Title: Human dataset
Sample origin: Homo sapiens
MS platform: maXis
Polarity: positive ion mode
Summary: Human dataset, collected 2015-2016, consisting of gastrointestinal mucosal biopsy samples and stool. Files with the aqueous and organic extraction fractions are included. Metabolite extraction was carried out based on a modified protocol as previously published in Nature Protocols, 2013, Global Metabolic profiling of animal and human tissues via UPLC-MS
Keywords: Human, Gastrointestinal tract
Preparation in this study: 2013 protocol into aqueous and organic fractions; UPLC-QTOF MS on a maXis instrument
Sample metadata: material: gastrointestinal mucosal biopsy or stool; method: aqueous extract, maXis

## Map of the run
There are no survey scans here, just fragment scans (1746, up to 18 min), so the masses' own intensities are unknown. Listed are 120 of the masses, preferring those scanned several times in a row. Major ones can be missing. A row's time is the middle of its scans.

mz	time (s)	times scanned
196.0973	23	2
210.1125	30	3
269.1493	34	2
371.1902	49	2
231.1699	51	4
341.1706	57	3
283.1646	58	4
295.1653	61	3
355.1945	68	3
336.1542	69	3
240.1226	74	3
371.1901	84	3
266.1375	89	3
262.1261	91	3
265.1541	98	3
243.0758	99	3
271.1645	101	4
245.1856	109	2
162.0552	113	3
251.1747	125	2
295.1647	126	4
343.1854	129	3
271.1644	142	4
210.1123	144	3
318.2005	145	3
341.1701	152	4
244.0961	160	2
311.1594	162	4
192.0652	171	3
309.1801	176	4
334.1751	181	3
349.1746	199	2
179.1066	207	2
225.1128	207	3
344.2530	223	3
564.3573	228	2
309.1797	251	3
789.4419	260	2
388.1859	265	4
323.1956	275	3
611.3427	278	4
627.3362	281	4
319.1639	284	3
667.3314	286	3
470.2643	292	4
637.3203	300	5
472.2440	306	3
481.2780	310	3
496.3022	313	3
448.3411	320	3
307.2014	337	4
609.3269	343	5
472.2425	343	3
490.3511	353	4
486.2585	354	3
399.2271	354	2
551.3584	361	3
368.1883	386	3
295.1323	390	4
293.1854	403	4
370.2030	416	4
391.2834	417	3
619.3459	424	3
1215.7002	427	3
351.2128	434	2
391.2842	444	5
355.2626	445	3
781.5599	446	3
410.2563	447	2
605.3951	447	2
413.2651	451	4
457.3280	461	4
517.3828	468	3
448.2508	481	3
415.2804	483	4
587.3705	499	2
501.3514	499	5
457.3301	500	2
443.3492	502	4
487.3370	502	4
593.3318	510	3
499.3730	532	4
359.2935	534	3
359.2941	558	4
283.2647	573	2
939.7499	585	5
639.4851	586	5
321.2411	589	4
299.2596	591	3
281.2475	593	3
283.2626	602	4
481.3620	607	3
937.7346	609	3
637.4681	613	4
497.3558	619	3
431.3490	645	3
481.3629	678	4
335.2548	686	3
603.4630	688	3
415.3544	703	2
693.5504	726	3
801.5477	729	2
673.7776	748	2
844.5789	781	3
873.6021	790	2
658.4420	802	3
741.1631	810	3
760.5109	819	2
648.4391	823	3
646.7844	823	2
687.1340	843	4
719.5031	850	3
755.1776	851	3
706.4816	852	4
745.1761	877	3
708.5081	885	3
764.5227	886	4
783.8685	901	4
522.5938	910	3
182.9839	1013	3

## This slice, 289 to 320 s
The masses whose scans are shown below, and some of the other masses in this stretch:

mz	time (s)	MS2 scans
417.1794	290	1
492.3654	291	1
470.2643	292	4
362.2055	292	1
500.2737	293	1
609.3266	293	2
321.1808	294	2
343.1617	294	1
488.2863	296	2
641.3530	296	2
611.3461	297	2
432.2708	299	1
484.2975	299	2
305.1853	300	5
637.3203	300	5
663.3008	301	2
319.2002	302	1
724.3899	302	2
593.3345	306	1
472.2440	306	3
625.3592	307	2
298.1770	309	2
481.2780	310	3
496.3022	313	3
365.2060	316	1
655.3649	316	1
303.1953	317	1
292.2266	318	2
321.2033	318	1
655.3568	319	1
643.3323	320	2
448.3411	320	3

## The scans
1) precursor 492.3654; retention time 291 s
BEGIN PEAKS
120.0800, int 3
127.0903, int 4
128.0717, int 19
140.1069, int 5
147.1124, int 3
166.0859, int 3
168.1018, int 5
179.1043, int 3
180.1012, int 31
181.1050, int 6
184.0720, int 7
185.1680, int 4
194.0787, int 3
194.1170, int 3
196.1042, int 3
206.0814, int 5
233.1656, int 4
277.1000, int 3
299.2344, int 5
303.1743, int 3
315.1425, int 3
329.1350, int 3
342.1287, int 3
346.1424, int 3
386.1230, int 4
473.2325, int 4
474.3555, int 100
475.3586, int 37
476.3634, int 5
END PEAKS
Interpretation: Ion formula probably C29H50NO5+. A better scan would help confirm this.
Peaks:
474.3555 C29H48NO4+
206.0814 C11H12NO3+
180.1012 C10H14NO2+
168.1018 C9H14NO2+
140.1069 C8H14NO+

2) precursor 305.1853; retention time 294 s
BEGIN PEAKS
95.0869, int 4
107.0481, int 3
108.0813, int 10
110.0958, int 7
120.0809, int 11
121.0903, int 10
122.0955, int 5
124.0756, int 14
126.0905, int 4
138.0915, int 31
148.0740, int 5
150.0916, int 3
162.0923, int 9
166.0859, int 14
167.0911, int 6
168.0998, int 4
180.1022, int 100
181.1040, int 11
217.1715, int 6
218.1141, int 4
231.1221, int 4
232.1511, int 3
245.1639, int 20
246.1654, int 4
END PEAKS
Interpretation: The ion is C17H25N2O3+.
Peaks:
245.1639 C15H21N2O+
180.1022 C10H14NO2+
166.0859 C9H12NO2+
138.0915 C8H12NO+
124.0756 C7H10NO+
120.0809 C8H10N+
110.0958 C7H12N+
108.0813 C7H10N+

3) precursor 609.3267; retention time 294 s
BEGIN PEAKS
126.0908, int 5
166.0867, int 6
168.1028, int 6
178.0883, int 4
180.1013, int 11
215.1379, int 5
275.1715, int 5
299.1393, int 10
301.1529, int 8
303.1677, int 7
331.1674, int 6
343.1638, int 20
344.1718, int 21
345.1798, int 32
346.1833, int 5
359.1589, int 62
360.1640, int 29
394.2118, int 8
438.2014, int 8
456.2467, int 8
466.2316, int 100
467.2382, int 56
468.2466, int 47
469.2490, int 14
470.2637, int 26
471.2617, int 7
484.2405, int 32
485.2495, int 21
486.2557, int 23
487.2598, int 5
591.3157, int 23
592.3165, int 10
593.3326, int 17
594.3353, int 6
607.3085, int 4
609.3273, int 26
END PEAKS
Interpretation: Likely formula C33H44N4O7 ([M+H]+, ion C33H45N4O7+). Likely class: Tetrapyrroles and derivatives.
Peaks:
609.3273 C33H45N4O7+ (precursor)
591.3157 C33H43N4O6+
485.2495 C26H35N3O6+•
470.2637 C26H36N3O5+
466.2316 C26H32N3O5+
438.2014 C24H28N3O5+
394.2118 C23H28N3O3+
359.1589 C19H23N2O5+
345.1798 C19H25N2O4+
344.1718 C19H24N2O4+•
343.1638 C19H23N2O4+
299.1393 C17H19N2O3+
275.1715 C11H23N4O4+
215.1379 C10H19N2O3+
180.1013 C10H14NO2+
166.0867 C9H12NO2+
126.0908 C7H12NO+

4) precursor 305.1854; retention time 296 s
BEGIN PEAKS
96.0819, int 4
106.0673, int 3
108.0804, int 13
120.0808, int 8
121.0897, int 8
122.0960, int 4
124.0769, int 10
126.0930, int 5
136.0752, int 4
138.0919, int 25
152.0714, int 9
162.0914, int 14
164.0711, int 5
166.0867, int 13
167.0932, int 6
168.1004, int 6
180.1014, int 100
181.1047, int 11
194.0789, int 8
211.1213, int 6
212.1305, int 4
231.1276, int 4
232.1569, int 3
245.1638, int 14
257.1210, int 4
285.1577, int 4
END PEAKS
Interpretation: The ion is C17H25N2O3+.
Peaks:
245.1638 C15H21N2O+
180.1014 C10H14NO2+
166.0867 C9H12NO2+
164.0711 C9H10NO2+
162.0914 C10H12NO+
152.0714 C8H10NO2+
138.0919 C8H12NO+
136.0752 C8H10NO+
120.0808 C8H10N+
108.0804 C7H10N+

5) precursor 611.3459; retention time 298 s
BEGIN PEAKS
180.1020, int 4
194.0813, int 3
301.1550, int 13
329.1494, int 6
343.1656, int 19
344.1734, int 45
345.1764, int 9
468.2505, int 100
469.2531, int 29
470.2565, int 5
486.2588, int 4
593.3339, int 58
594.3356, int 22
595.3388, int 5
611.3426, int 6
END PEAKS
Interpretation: Likely formula C33H46N4O7 ([M+H]+, ion C33H47N4O7+).
Structure candidates for C33H46N4O7 [M+H]+, most likely first:
CCC1C(C=C2NC(Cc3[nH]c(CC4NC(=O)C(C(C)O)=C4C)c(C)c3CCC(=O)O)=C(CCC(=O)O)C2C)NC(=O)C1C 6%
CC=C1C(O)NC(Cc2[nH]c(C=c3[nH]c(=C(O)C4NC(=O)C(C)C4CC)c(C)c3CCC(=O)O)c(CCC(=O)O)c2C)C1C 6%
other 88%
Peaks:
611.3426 C33H47N4O7+ (precursor)
593.3339 C33H45N4O6+
344.1734 C19H24N2O4+•
343.1656 C19H23N2O4+
329.1494 C18H21N2O4+
301.1550 C17H21N2O3+

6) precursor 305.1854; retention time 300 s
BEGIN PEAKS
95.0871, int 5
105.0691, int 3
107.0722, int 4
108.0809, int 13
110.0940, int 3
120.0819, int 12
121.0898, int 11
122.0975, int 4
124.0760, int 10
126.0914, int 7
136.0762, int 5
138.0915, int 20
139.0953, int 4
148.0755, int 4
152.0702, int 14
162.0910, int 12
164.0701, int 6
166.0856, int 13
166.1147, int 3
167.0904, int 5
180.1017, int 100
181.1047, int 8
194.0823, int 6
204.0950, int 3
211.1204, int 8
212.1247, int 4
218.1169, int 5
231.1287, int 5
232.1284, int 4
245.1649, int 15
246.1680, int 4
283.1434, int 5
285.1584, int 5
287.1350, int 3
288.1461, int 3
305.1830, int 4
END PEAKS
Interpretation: The ion is C17H25N2O3+.
Peaks:
305.1830 C17H25N2O3+ (precursor)
245.1649 C15H21N2O+
218.1169 C13H16NO2+
180.1017 C10H14NO2+
166.0856 C9H12NO2+
164.0701 C9H10NO2+
162.0910 C10H12NO+
152.0702 C8H10NO2+
138.0915 C8H12NO+
136.0762 C8H10NO+
126.0914 C7H12NO+
124.0760 C7H10NO+
108.0809 C7H10N+

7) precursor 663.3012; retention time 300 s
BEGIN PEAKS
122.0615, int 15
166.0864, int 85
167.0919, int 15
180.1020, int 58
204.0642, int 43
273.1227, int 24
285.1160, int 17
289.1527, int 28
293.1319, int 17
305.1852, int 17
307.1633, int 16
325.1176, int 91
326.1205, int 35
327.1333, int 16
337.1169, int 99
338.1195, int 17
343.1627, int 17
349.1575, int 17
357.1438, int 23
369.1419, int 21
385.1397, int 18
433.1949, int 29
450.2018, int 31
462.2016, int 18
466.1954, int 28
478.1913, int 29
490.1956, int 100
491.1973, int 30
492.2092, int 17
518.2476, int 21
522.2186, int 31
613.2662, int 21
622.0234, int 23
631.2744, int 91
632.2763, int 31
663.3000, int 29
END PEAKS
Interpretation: Likely formula C35H42N4O9 ([M+H]+, ion C35H43N4O9+).
Structure candidates for C35H42N4O9 [M+H]+, most likely first:
COC(=O)C1C(=O)c2c([nH]c(Cc3[nH]c(C=O)c(C)c3CCO)c2C)C1c1[nH]c(CC2NC(=O)C(CCO)=C2C)c(C)c1CCC(=O)O (in silico) 22%
other 78%
Peaks:
663.3000 C35H43N4O9+ (precursor)
631.2744 C34H39N4O8+
613.2662 C34H37N4O7+
518.2476 C26H36N3O8+
492.2092 C24H32N2O9+•
490.1956 C27H28N3O6+
466.1954 C25H28N3O6+
462.2016 C26H28N3O5+
450.2018 C25H28N3O5+
433.1949 C22H29N2O7+
385.1397 C20H21N2O6+
369.1419 C17H23NO8+•
357.1438 C19H21N2O5+
349.1575 C26H21O+
343.1627 C16H25NO7+•
337.1169 C19H17N2O4+
327.1333 C18H19N2O4+
325.1176 C18H17N2O4+
305.1852 C17H25N2O3+
293.1319 C23H17+
273.1227 C15H17N2O3+
204.0642 C9H8N4O2+•
180.1020 C10H14NO2+
166.0864 C9H12NO2+

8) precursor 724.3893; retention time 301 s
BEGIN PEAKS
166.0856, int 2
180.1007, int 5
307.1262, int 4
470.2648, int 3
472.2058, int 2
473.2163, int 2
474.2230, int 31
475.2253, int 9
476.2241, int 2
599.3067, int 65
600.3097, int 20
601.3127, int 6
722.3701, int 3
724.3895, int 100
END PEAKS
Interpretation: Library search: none. No confident formula.

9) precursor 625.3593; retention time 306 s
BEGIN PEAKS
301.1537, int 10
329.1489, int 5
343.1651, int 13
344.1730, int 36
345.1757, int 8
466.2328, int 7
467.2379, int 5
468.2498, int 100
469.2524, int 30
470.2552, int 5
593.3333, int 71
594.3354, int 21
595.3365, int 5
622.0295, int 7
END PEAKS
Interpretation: Likely formula C34H48N4O7 ([M+H]+, ion C34H49N4O7+).
Peaks:
593.3333 C33H45N4O6+
468.2498 C26H34N3O5+
466.2328 C26H32N3O5+
344.1730 C19H24N2O4+•
343.1651 C19H23N2O4+
329.1489 C18H21N2O4+
301.1537 C17H21N2O3+

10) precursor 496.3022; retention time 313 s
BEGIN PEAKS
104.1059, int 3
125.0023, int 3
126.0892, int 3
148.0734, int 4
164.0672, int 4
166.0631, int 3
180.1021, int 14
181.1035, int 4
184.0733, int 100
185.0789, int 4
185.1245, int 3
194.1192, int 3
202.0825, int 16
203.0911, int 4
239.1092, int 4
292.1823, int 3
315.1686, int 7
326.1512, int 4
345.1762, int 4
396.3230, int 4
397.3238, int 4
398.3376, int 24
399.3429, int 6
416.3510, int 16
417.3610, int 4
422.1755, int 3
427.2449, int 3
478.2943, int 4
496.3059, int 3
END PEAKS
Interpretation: Likely formula C23H46NO8P ([M+H]+, ion C23H47NO8P+).
Peaks:
496.3059 C23H47NO8P+ (precursor)
184.0733 C5H15NO4P+
180.1021 C10H14NO2+

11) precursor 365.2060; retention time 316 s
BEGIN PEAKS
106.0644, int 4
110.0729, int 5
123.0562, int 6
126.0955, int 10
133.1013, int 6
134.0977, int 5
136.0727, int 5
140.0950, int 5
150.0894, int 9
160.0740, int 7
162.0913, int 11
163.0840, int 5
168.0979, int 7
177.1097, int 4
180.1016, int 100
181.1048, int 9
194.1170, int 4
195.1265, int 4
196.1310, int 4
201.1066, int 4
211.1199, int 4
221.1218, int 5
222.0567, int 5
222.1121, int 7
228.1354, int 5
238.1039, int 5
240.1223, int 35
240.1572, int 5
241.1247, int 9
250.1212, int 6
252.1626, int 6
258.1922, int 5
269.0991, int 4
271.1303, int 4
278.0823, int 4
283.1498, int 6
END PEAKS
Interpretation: Ion formula probably C19H29N2O5+.
Peaks:
240.1223 C12H18NO4+
222.1121 C12H16NO3+
194.1170 C11H16NO2+
180.1016 C10H14NO2+
162.0913 C10H12NO+
133.1013 C10H13+
106.0644 C7H8N+

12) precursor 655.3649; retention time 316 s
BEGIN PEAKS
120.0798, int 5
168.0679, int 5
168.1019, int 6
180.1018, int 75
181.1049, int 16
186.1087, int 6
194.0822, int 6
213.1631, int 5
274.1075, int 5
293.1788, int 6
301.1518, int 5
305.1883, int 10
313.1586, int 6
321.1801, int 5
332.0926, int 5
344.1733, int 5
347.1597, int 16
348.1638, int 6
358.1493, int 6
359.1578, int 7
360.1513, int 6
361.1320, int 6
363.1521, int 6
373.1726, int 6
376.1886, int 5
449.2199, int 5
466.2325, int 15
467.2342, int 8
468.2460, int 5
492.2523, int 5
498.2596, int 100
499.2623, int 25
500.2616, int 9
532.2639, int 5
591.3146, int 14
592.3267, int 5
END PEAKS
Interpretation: Ion formula probably C35H51N4O8+. A better scan would help confirm this.
Peaks:
591.3146 C33H43N4O6+
532.2639 C27H38N3O8+
498.2596 C27H36N3O6+
492.2523 C33H34NO3+
466.2325 C26H32N3O5+
363.1521 C13H23N4O8+
358.1493 C16H24NO8+
347.1597 C18H23N2O5+
332.0926 C20H14NO4+
321.1801 C17H25N2O4+
313.1586 C23H21O+
305.1883 C20H23N3+•
274.1075 C15H16NO4+
213.1631 C16H21+
180.1018 C10H14NO2+
168.1019 C9H14NO2+
120.0798 C8H10N+

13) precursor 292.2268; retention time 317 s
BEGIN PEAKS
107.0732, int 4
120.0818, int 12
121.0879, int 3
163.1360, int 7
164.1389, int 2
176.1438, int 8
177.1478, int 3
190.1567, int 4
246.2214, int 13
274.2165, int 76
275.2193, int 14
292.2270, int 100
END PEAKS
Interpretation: Likely formula C18H29NO2 ([M+H]+, ion C18H30NO2+).
Peaks:
292.2270 C18H30NO2+ (precursor)
274.2165 C18H28NO+
246.2214 C17H28N+
176.1438 C12H18N+

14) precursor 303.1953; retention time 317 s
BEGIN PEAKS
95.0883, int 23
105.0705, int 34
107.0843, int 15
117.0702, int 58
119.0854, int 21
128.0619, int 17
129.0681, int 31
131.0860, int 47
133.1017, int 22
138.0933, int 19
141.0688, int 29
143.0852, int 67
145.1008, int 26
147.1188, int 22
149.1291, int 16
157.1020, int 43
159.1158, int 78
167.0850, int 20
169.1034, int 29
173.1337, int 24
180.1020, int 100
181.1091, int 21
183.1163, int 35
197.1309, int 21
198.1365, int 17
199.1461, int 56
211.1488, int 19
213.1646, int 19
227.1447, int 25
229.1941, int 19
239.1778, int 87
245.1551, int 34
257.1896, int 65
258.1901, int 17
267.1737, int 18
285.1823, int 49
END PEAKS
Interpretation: Ion formula probably C19H27O3+. This ion alone may not settle the call.

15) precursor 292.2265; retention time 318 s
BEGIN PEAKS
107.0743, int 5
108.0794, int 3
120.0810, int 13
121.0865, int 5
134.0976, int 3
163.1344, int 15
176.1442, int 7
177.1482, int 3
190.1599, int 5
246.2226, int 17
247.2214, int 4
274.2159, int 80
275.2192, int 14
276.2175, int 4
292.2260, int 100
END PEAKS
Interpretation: Likely formula C18H29NO2 ([M+H]+, ion C18H30NO2+). A better scan would help confirm this.
Peaks:
292.2260 C18H30NO2+ (precursor)
274.2159 C18H28NO+
163.1344 C11H17N+•
120.0810 C8H10N+

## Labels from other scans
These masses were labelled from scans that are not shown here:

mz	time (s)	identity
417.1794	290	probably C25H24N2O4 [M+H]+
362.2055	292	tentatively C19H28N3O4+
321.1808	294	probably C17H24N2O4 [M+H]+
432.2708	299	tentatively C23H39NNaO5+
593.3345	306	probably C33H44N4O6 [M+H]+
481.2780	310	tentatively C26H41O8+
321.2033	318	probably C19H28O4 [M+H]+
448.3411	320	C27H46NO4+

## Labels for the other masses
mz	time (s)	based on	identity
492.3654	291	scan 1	tentatively C29H50NO5+
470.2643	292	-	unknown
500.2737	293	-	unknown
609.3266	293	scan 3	probably C33H44N4O7 [M+H]+
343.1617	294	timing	probably [M+Na]+ of the molecule that gives 321.1808 (C17H24N2O4)
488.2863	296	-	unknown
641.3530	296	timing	probably [2M+H]+ of the molecule that gives 321.1808 (C17H24N2O4)
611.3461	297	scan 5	probably C33H46N4O7 [M+H]+
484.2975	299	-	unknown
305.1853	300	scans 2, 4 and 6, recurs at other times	C17H25N2O3+ (perhaps background, or a peak's tail)
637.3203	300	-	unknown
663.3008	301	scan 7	probably C35H42N4O9 [M+H]+
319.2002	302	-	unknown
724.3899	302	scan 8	unknown
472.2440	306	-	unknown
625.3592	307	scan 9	probably C34H48N4O7 [M+H]+
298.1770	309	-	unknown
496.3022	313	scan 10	probably C23H46NO8P [M+H]+
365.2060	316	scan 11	tentatively C19H29N2O5+
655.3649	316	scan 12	tentatively C35H51N4O8+
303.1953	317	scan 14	tentatively C19H27O3+
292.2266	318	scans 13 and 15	probably C18H29NO2 [M+H]+
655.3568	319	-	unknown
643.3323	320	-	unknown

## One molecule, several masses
- At 294 s, 3 masses probably come from one molecule, C17H24N2O4: 321.1808 [M+H]+, 343.1617 [M+Na]+ and 641.3530 [2M+H]+.